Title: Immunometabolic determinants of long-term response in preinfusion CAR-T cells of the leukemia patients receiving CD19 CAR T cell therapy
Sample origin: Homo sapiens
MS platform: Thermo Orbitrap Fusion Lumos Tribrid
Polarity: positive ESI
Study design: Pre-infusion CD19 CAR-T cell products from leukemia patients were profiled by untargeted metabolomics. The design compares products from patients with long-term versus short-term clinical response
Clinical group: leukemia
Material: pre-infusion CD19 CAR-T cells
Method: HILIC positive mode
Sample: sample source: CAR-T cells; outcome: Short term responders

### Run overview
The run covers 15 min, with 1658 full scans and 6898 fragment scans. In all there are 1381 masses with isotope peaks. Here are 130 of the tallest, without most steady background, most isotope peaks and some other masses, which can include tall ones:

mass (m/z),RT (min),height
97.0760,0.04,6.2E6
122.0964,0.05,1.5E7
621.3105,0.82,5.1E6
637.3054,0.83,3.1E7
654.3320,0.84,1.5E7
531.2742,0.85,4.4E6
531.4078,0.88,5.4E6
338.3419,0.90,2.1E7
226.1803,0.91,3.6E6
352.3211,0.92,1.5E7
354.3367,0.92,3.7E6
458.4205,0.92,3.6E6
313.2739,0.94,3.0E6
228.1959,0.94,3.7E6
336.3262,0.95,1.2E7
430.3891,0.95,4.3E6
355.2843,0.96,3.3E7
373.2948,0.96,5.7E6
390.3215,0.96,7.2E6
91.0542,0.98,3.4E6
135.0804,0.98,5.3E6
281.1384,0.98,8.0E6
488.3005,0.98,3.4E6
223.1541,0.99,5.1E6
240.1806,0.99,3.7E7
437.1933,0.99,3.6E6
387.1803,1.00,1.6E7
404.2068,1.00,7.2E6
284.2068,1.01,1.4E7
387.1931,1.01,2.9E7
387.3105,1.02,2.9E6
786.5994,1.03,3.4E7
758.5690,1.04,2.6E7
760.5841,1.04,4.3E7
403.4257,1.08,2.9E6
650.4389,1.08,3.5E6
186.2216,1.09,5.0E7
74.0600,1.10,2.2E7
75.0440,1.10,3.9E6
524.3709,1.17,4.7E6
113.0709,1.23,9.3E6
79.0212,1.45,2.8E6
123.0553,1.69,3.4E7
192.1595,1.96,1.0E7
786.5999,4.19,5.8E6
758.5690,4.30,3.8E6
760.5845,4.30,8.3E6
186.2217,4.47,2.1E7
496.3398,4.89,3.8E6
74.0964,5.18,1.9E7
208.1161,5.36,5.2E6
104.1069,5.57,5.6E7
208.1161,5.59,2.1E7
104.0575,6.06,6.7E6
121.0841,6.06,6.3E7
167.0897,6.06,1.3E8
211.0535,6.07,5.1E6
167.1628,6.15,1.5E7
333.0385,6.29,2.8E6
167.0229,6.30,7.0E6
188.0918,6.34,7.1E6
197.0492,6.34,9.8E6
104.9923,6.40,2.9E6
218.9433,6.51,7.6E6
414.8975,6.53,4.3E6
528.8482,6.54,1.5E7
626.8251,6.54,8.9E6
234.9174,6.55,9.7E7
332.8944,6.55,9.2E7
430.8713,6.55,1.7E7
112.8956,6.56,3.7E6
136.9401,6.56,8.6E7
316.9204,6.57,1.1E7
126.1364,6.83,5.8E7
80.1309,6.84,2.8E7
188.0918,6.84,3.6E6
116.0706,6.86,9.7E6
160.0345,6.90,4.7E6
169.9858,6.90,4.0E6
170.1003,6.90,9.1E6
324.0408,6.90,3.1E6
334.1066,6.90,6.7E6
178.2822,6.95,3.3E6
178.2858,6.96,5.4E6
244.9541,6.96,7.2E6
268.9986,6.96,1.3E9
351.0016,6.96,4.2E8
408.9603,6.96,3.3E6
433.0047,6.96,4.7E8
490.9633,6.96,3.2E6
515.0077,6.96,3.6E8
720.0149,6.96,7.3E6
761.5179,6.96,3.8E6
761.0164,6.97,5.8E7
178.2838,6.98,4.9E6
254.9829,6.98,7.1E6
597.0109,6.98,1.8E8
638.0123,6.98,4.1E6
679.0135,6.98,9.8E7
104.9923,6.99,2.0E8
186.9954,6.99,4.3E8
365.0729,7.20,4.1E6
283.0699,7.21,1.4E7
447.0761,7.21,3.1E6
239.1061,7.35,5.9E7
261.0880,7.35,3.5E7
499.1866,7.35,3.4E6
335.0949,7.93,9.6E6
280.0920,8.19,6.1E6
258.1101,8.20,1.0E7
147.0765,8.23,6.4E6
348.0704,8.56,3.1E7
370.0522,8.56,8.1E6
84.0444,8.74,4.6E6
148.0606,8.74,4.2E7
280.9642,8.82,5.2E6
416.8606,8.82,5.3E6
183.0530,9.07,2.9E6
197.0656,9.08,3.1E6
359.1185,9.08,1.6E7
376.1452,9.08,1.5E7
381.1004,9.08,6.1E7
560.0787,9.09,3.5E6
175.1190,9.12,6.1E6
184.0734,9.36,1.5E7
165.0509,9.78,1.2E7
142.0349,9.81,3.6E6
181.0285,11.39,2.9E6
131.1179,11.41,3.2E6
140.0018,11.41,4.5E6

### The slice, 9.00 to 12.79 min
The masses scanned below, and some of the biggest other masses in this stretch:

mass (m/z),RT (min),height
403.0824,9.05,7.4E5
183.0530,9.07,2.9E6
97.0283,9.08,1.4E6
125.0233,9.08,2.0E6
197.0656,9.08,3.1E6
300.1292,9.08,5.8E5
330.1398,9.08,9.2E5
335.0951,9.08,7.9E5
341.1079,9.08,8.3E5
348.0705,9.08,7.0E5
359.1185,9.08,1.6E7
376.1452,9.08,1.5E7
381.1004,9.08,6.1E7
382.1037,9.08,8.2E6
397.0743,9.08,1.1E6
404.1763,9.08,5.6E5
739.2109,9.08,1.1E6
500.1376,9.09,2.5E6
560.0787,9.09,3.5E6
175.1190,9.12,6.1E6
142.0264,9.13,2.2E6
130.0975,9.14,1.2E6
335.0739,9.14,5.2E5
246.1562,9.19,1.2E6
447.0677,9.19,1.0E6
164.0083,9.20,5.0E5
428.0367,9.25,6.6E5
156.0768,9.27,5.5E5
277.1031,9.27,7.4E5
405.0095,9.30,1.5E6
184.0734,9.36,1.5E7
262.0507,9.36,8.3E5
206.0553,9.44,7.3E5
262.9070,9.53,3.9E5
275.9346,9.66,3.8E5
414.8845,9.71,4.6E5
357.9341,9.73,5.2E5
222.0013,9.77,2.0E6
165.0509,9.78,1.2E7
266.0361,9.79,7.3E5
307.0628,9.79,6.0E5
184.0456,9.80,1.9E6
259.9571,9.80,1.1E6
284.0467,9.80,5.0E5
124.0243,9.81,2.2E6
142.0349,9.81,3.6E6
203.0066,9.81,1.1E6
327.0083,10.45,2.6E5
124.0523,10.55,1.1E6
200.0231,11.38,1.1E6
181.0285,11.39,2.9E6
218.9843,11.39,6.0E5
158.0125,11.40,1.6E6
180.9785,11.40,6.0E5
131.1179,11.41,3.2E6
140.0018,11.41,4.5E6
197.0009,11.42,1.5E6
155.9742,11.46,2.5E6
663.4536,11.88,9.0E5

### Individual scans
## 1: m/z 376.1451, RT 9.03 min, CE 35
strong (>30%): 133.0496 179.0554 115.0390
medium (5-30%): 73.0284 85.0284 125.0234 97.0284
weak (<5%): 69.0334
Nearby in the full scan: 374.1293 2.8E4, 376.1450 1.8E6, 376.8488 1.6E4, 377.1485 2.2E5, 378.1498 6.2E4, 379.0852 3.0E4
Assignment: Putatively Lactobionic acid (C12H22O12, [M+NH4]+): O=C(O)C(O)C(O)C(OC1OC(CO)C(O)C(O)C1O)C(O)CO Isomers are not excluded.
Peak assignments: 179.0554: C6H11O6+ (loss of C6H15NO6) | 133.0496: C5H9O4+ | 125.0234: C6H5O3+ | 115.0390: C5H7O3+ | 97.0284: C5H5O2+ | 85.0284: C4H5O2+ | 73.0284: C3H5O2+ | 69.0334: C4H5O+

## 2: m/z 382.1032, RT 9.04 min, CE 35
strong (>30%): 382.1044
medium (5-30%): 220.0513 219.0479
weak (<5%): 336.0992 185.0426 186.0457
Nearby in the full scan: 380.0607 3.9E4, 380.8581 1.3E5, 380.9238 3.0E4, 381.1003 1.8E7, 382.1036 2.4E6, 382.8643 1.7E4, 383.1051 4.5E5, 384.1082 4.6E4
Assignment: Ion formula C12H22NaO12+; adduct and structure open. The selected precursor is its M+1 isotope peak.

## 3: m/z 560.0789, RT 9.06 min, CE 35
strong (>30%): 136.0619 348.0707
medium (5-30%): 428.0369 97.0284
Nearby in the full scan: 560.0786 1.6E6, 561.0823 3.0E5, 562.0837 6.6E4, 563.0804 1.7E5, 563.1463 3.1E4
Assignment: [M+H]+ of C15H23N5O14P2: Adenosine 5'-diphosphoribose, Nc1ncnc2c1ncn2C1OC(COP(=O)(O)OP(=O)(O)OCC(O)C(O)C(O)C=O)C(O)C1O, or an isomer much like it. (p = 1.00). Likely class: Purine nucleotides.
Peak assignments: 428.0369: C10H16N5O10P2+ (loss of C5H8O4) | 348.0707: C10H15N5O7P+ | 136.0619: C5H6N5+ | 97.0284: C5H5O2+
Possible structures for C15H23N5O14P2 [M+H]+ (probability): Adenosine 5'-diphosphoribose, Nc1ncnc2c1ncn2C1OC(COP(=O)(O)OP(=O)(O)OCC2OC(O)C(O)C2O)C(O)C1O: 0.13 | other: 0.87

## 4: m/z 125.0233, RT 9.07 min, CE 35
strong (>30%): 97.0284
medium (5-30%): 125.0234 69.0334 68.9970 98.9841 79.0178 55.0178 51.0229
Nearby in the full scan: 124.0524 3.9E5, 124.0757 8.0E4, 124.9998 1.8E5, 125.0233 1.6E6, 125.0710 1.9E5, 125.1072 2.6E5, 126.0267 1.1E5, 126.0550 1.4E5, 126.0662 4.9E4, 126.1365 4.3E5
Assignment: Appears at about the same time as scan 1, whose fragments include this mass, so it may be a piece broken off in the ion source. From this scan alone: Ion formula C6H5O3+; adduct and structure open. May be an in-source fragment. (p = 1.00).
Peak assignments: 125.0234: precursor | 97.0284: C5H5O2+ (loss of CO) | 79.0178: C5H3O+ (loss of CH2O2) | 69.0334: C4H5O+ (loss of C2O2) | 68.9970: C3HO2+ (loss of C3H4O) | 55.0178: C3H3O+ (loss of C3H2O2) | 51.0229: C4H3+ (loss of C2H2O3)

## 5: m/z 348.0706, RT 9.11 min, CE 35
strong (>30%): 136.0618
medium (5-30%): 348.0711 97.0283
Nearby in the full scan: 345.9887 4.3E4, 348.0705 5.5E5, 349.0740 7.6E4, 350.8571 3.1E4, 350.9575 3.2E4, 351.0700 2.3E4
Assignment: Elutes with scan 3, whose fragments include this mass, so it may be a piece broken off in the ion source. From this scan alone: Ion formula C10H15N5O7P+; adduct and structure open. May be an in-source fragment. (p = 0.92).
Peak assignments: 348.0711: precursor | 136.0618: C5H6N5+ | 97.0283: C5H5O2+

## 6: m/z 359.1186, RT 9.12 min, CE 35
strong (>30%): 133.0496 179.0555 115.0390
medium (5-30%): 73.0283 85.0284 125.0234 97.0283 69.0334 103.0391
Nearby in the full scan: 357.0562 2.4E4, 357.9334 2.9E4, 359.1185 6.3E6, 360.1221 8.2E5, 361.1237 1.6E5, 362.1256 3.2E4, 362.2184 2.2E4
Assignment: Elutes with scan 1, and together they fit one molecule, C12H22O12, as [M+NH4]+ there and [M+H]+ here. Putatively Lactobionic acid (C12H22O12, [M+H]+): OC(C(=O)O)C(O)C(OC1OC(CO)C(O)C(O)C1O)C(O)CO Isomers are not excluded.
Peak assignments: 179.0555: C6H11O6+ (loss of C6H12O6) | 133.0496: C5H9O4+ | 125.0234: C6H5O3+ | 115.0390: C5H7O3+ | 103.0391: C4H7O3+ | 97.0283: C5H5O2+ | 85.0284: C4H5O2+ | 73.0283: C3H5O2+ | 69.0334: C4H5O+

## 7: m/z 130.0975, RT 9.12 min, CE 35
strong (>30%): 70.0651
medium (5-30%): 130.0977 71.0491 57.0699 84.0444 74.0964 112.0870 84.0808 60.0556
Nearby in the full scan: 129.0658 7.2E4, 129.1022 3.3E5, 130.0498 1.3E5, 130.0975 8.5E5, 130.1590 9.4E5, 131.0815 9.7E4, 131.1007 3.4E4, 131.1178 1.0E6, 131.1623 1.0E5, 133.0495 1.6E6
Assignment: Ion formula C5H12N3O+; adduct and structure open. May be an in-source fragment. (p = 1.00).
Peak assignments: 130.0977: precursor | 112.0870: C5H10N3+ (loss of H2O) | 84.0444: C4H6NO+ (loss of CH6N2) | 74.0964: C4H12N+ (loss of CN2O) | 71.0491: C4H7O+ (loss of CH5N3) | 70.0651: C4H8N+ (loss of CH4N2O) | 57.0699: C4H9+ (loss of CH3N3O)

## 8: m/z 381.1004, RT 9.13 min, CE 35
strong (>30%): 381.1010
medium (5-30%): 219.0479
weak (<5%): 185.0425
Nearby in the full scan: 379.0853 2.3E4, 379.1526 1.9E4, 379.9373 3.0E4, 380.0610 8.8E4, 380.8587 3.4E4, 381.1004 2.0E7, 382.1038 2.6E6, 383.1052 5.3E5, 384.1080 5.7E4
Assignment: Appears at about the same time as scan 1, and together they fit one molecule, C12H22O12, as [M+NH4]+ there and [M+Na]+ here. Putatively Lactobionic acid (C12H22O12, [M+Na]+): O=C(O)C(O)C(O)C(OC1OC(CO)C(O)C(O)C1O)C(O)CO Stereochemistry is not determined.
Peak assignments: 381.1010: precursor | 219.0479: C6H12NaO7+ (loss of C6H10O5) | 185.0425: C6H10NaO5+ (loss of C6H12O7)

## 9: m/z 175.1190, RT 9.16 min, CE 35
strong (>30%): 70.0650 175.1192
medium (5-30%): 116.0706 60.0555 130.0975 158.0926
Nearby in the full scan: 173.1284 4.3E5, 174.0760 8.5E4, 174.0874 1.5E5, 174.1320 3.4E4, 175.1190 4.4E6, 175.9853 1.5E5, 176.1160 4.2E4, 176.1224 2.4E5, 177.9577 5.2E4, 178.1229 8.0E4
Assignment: [M+H]+ of Arginine (C6H14N4O2); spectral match. NC(=N)NCCCC(N)C(=O)O.
Peak assignments: 175.1192: precursor | 158.0926: C6H12N3O2+ (loss of NH3) | 130.0975: C5H12N3O+ (loss of CH3NO) | 116.0706: C5H10NO2+ from *CCCC(N)C(=O)O | 70.0650: C4H8N+ (loss of C2H7N3O2)

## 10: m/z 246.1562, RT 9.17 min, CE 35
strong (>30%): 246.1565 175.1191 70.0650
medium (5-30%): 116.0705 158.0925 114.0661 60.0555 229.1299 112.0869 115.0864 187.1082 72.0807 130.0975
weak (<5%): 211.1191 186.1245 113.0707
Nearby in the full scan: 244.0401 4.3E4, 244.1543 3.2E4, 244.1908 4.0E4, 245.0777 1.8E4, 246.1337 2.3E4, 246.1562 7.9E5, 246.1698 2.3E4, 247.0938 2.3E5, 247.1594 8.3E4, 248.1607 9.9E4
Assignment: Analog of Valylarginine (CC(C)C(N)C(=O)NC(CCCN=C(N)N)C(=O)O); mass difference -28.0313, -C2H4. Likely C9H19N5O3, observed as [M+H]+. The scaffold is a hypothesis.
Peak assignments: 246.1565: precursor | 229.1299: C9H17N4O3+ (loss of NH3) | 211.1191: C9H15N4O2+ (loss of H2O + NH3) | 187.1082: C8H15N2O3+ (loss of CH5N3) | 186.1245: C8H16N3O2+ (loss of CH4N2O) | 175.1191: C6H15N4O2+ (loss of C3H5NO) | 158.0925: C6H12N3O2+ (loss of C3H8N2O) | 130.0975: C5H12N3O+ (loss of C4H8N2O2) | 116.0705: C5H10NO2+ (loss of C4H10N4O) | 115.0864: C5H11N2O+ (loss of C4H9N3O2) | 114.0661: C4H8N3O+ (loss of C5H12N2O2) | 113.0707: C5H9N2O+ (loss of C4H11N3O2) | 112.0869: C5H10N3+ (loss of C4H10N2O3) | 72.0807: C4H10N+ (loss of C5H10N4O3) | 70.0650: C4H8N+ (loss of C5H12N4O3)

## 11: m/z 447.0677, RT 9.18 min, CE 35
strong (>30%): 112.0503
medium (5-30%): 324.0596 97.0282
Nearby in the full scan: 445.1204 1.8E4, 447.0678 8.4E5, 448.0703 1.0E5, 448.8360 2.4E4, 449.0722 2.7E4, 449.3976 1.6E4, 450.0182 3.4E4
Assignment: Likely Cdp-ethanolamine, NCCOP(=O)(O)OP(=O)(O)OCC1OC(n2ccc(N)nc2=O)C(O)C1O or a close isomer (C11H20N4O11P2, [M+H]+). (p = 0.82). Likely class: Pyrimidine nucleotides.
Peak assignments: 324.0596: C9H15N3O8P+ (loss of C2H6NO3P) | 112.0503: C4H6N3O+ | 97.0282: C5H5O2+
Possible structures for C11H20N4O11P2 [M+H]+ (probability): Cdp-ethanolamine, NCCOP(=O)(O)OP(=O)(O)OCC1OC(n2ccc(N)nc2=O)C(O)C1O: 0.49 | NCCOP(=O)(OCC1OC(n2ccc(N)nc2=O)C(O)C1O)OP(=O)(O)O: 0.04 | other: 0.47

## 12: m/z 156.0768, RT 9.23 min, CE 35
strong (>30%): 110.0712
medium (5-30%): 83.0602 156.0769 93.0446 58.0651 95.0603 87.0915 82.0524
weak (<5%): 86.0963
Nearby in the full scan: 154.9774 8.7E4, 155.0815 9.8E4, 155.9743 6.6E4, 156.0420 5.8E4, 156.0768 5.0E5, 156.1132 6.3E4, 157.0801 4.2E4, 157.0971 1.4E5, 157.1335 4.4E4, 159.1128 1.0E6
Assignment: C6H9N3O2, seen as [M+H]+. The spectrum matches histidine, NC(Cc1cnc[nH]1)C(=O)O (MSI level 2). Class: Organic acids and derivatives > Carboxylic acids and derivatives.
Peak assignments: 156.0769: precursor | 110.0712: C5H8N3+ histidine immonium | 95.0603: C5H7N2+ (loss of CH3NO2) | 93.0446: C5H5N2+ (loss of CH5NO2) | 83.0602: C4H7N2+ from *Cc1cnc[nH]1

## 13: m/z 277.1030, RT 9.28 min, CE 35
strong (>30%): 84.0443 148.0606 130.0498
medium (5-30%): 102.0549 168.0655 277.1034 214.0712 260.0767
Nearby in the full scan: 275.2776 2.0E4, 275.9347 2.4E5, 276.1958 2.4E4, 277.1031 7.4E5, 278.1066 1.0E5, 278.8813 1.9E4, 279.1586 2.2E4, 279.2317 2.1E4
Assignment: [M+H]+ of .gamma.-Glutamyl-L-glutamic Acid (C10H16N2O7); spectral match. NC(CCC(=O)NC(CCC(=O)O)C(=O)O)C(=O)O.
Peak assignments: 277.1034: precursor | 260.0767: C10H14NO7+ (loss of NH3) | 214.0712: C9H12NO5+ (loss of CH5NO2) | 168.0655: C8H10NO3+ (loss of C2H7NO4) | 148.0606: C5H10NO4+ from *NC(CCC(=O)O)C(=O)O | 130.0498: C5H8NO3+ from *C(=O)CCC(N)C(=O)O | 102.0549: C4H8NO2+ from *CCC(N)C(=O)O | 84.0443: C4H6NO+ (loss of C6H11NO6)

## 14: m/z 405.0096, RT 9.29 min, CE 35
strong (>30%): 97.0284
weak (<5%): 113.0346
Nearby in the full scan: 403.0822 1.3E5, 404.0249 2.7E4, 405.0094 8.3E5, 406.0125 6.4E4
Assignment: [M+H]+, C9H14N2O12P2, O=c1nc(O)ccn1C1OC(COP(=O)(O)OP(=O)(O)O)C(O)C1O, Uridine 5'-diphosphate [level 2]. Belongs to Nucleosides, nucleotides, and analogues > Pyrimidine nucleotides.
Peak assignments: 113.0346: C4H5N2O2+ from *n1ccc(O)nc1=O | 97.0284: C5H5O2+

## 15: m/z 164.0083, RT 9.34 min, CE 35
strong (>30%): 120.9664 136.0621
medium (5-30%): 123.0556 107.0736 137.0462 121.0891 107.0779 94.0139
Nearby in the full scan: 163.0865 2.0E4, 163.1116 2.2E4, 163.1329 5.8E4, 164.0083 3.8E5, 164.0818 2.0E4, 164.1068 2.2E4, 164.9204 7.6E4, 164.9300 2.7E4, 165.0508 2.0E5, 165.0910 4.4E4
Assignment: Ethanolamine phosphate, NCCOP(=O)(O)O; C2H8NO4P, [M+Na]+. No standard was run.

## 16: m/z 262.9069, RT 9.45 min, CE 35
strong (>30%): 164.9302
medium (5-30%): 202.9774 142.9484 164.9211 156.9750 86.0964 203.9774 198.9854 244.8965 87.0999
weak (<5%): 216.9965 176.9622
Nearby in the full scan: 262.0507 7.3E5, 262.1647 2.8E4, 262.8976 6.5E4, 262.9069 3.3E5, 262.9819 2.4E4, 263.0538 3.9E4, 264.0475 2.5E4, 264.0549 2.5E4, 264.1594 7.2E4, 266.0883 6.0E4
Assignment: Reads as inorganic or metal-containing ion. (p = 0.80)

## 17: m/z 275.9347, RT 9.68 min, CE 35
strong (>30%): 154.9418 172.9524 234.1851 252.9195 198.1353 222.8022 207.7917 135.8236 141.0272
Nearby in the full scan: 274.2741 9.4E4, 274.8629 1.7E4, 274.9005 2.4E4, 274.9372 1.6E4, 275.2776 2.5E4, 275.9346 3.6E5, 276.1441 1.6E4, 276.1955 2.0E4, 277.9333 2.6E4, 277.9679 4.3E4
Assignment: Reads as inorganic or metal-containing ion. (p = 0.65)

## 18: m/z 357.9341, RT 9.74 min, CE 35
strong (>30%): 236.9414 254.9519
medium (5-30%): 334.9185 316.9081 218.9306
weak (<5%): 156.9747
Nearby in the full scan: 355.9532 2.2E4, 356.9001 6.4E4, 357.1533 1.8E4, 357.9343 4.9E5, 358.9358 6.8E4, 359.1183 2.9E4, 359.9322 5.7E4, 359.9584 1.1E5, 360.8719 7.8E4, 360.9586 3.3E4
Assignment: Reads as inorganic or metal-containing ion. (p = 0.80)

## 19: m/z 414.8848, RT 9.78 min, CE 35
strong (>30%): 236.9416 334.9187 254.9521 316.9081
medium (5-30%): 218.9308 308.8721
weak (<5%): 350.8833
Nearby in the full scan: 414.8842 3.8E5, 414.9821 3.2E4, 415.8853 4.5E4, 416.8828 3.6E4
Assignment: Reads as inorganic or metal-containing ion. (p = 0.80)

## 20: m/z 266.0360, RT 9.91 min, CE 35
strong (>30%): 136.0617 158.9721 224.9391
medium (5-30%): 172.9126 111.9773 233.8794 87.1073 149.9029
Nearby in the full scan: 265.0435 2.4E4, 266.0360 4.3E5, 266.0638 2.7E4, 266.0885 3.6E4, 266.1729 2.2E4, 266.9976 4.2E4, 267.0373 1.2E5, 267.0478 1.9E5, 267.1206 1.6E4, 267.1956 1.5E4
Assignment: Reads as inorganic or metal-containing ion. (p = 0.65)

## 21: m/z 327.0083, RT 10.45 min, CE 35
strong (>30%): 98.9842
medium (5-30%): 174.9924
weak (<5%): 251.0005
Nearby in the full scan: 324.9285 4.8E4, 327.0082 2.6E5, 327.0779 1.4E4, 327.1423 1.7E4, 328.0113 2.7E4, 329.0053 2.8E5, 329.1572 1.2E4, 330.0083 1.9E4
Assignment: Tentative composition C9H19Cl3O4P+. (p = 0.80).
Possible structures for C9H18Cl3O4P [M+H]+ (probability): Tris(2-chloropropyl) phosphate, CC(Cl)COP(=O)(OCC(C)Cl)OCC(C)Cl: 0.19 | Tris(1-chloro-2-propyl)phosphate, CC(CCl)OP(=O)(OC(C)CCl)OC(C)CCl: 0.17 | bis(1-chloropropan-2-yl) 2-chloropropyl phosphate, CC(Cl)COP(=O)(OC(C)CCl)OC(C)CCl: 0.06 | 1-chloropropan-2-yl bis(2-chloropropyl) phosphate, CC(Cl)COP(=O)(OCC(C)Cl)OC(C)CCl: 0.04 | Tris(3-chloropropyl) phosphate, O=P(OCCCCl)(OCCCCl)OCCCCl: 0.04 | other: 0.50

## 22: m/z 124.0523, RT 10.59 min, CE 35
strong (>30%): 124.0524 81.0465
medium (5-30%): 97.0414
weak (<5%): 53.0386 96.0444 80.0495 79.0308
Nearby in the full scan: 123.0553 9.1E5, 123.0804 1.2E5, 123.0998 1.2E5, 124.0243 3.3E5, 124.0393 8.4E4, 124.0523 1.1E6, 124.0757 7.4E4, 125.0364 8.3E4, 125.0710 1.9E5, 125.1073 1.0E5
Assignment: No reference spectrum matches. Ranked ion formulas (unconfirmed): C3H11NO2P+ 0.10. Neutral losses: HCN to 97.0414, HNCO to 81.0465. Fragments with one fitting formula: 96.0444 C5H6NO+, 80.0495 C5H6N+, 53.0386 C4H5+.

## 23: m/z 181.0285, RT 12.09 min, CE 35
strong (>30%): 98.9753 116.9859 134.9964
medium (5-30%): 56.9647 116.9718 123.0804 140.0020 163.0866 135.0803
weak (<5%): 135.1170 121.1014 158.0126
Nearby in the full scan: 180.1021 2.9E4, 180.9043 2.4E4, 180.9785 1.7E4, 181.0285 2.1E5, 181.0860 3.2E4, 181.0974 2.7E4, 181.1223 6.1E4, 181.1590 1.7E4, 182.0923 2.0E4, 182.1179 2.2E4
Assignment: Reads as inorganic or metal-containing ion. (p = 0.80)

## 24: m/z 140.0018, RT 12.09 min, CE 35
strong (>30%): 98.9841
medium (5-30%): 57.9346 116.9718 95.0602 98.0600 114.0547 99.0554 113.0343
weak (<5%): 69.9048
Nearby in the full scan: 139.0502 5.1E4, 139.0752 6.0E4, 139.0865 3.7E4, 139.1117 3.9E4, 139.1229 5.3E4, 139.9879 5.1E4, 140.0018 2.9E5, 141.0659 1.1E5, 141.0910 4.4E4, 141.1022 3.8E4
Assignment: Reads as inorganic or metal-containing ion. (p = 0.80)

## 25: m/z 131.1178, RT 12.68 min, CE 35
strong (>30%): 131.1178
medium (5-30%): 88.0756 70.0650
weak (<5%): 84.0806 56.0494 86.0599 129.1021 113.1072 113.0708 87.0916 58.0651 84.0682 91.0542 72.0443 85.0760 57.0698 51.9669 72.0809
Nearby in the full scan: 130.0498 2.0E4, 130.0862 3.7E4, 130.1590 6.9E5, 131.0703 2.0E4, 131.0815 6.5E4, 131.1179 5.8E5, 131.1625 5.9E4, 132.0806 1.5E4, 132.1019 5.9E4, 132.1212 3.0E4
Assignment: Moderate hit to 1-Piperazineethanol, OCCN1CCNCC1; C6H14N2O as [M+H]+. The formula is firmer than the structure.
Peak assignments: 131.1178: precursor | 113.1072: C6H13N2+ (loss of H2O) | 88.0756: C4H10NO+ (loss of C2H5N) | 84.0806: C5H10N+ (loss of CH5NO) | 70.0650: C4H8N+ (loss of C2H7NO) | 58.0651: C3H8N+ (loss of C3H7NO) | 56.0494: C3H6N+ (loss of C3H9NO)

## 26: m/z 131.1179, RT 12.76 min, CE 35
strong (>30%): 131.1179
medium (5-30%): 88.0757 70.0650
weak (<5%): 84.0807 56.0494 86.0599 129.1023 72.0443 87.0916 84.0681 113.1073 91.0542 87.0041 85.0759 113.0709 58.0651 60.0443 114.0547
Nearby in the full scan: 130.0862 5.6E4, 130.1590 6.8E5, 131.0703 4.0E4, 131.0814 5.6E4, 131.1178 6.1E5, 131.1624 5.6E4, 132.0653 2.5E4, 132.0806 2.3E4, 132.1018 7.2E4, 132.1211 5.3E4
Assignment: Formula C6H14N2O, ion [M+H]+. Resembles 1-Piperazineethanol (OCCN1CCNCC1) but not peak for peak; possibly an isomer.
Peak assignments: 131.1179: precursor | 113.1073: C6H13N2+ (loss of H2O) | 88.0757: C4H10NO+ (loss of C2H5N) | 84.0807: C5H10N+ (loss of CH5NO) | 70.0650: C4H8N+ (loss of C2H7NO) | 58.0651: C3H8N+ (loss of C3H7NO) | 56.0494: C3H6N+ (loss of C3H9NO)

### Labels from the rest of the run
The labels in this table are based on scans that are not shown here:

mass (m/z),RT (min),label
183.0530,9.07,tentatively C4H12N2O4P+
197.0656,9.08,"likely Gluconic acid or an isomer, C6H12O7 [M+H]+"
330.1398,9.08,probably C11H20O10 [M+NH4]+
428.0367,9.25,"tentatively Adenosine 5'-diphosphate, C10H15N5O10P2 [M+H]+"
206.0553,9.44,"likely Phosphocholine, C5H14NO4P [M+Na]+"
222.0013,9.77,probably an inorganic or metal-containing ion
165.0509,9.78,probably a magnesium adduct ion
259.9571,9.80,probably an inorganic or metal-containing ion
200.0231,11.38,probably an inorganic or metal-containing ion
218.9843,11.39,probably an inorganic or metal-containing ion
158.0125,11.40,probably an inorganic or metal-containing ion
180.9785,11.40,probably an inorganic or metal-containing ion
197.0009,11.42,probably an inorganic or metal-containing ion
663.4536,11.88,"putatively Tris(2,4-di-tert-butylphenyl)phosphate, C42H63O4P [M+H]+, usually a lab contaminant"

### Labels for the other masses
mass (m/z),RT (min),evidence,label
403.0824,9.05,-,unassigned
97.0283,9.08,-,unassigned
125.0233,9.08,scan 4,C6H5O3+
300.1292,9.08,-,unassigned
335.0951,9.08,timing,probably [M+Na]+ of the molecule that gives 330.1398 (C11H20O10)
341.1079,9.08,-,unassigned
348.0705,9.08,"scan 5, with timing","C10H15N5O7P+, probably an in-source fragment of the molecule that gives 560.0787 (Adenosine 5'-diphosphoribose or an isomer)"
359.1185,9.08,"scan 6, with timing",probably [M+H]+ of the molecule that gives 381.1004 (putatively Lactobionic acid or an isomer)
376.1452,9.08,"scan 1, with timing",probably [M+NH4]+ of the molecule that gives 381.1004 (putatively Lactobionic acid or an isomer)
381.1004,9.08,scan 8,"putatively Lactobionic acid or an isomer, C12H22O12 [M+Na]+"
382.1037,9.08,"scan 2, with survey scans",probably an isotope peak of 381.1004
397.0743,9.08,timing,probably [M+K]+ of the molecule that gives 381.1004 (putatively Lactobionic acid or an isomer)
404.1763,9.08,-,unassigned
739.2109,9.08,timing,probably [2M+Na]+ of the molecule that gives 381.1004 (putatively Lactobionic acid or an isomer)
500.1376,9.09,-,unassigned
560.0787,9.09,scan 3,"Adenosine 5'-diphosphoribose or an isomer, C15H23N5O14P2 [M+H]+"
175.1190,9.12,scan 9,"putatively Arginine, C6H14N4O2 [M+H]+"
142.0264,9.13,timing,probably [M+H]+ of the molecule that gives 164.0083 (likely Ethanolamine phosphate)
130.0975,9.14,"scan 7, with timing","C5H12N3O+, probably an in-source fragment of the molecule that gives 175.1190 (putatively Arginine)"
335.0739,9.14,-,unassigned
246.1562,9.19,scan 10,probably C9H19N5O3 [M+H]+
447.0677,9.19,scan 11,"likely Cdp-ethanolamine or an isomer, C11H20N4O11P2 [M+H]+"
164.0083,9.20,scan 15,"likely Ethanolamine phosphate, C2H8NO4P [M+Na]+"
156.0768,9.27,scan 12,"putatively histidine, C6H9N3O2 [M+H]+"
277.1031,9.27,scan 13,"putatively .gamma.-Glutamyl-L-glutamic Acid, C10H16N2O7 [M+H]+"
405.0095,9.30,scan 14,"putatively Uridine 5'-diphosphate, C9H14N2O12P2 [M+H]+"
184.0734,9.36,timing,probably [M+H]+ of the molecule that gives 206.0553 (likely Phosphocholine)
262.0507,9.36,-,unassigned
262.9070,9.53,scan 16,probably an inorganic or metal-containing ion
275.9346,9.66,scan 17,probably an inorganic or metal-containing ion
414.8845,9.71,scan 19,probably an inorganic or metal-containing ion
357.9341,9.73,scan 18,probably an inorganic or metal-containing ion
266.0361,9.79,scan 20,probably an inorganic or metal-containing ion
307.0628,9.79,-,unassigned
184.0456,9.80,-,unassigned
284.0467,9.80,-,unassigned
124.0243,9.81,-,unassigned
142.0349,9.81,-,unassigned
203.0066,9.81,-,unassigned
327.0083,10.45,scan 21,tentatively C9H19Cl3O4P+
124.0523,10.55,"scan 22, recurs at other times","unassigned (perhaps background, or a peak's tail)"
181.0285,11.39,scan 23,probably an inorganic or metal-containing ion
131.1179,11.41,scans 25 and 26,"tentatively 1-Piperazineethanol or an isomer, C6H14N2O [M+H]+, usually a lab contaminant"
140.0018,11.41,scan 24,probably an inorganic or metal-containing ion
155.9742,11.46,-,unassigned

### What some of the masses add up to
- At 9.08 min, 5 masses probably come from one molecule, putatively Lactobionic acid or an isomer (C12H22O12): 381.1004 [M+Na]+, 359.1185 [M+H]+, 376.1452 [M+NH4]+, 397.0743 [M+K]+ and 739.2109 [2M+Na]+.
- At 9.08 min, 2 masses probably come from one molecule, C11H20O10: 330.1398 [M+NH4]+ and 335.0951 [M+Na]+.
- At 9.09 min, 2 masses probably come from one molecule, Adenosine 5'-diphosphoribose or an isomer (C15H23N5O14P2): 560.0787 [M+H]+ and 348.0705 fragment.
- At 9.12 min, 2 masses probably come from one molecule, putatively Arginine (C6H14N4O2): 175.1190 [M+H]+ and 130.0975 fragment.
- At 9.20 min, 2 masses probably come from one molecule, likely Ethanolamine phosphate (C2H8NO4P): 164.0083 [M+Na]+ and 142.0264 [M+H]+.
- At 9.44 min, 2 masses probably come from one molecule, likely Phosphocholine (C5H14NO4P): 206.0553 [M+Na]+ and 184.0734 [M+H]+.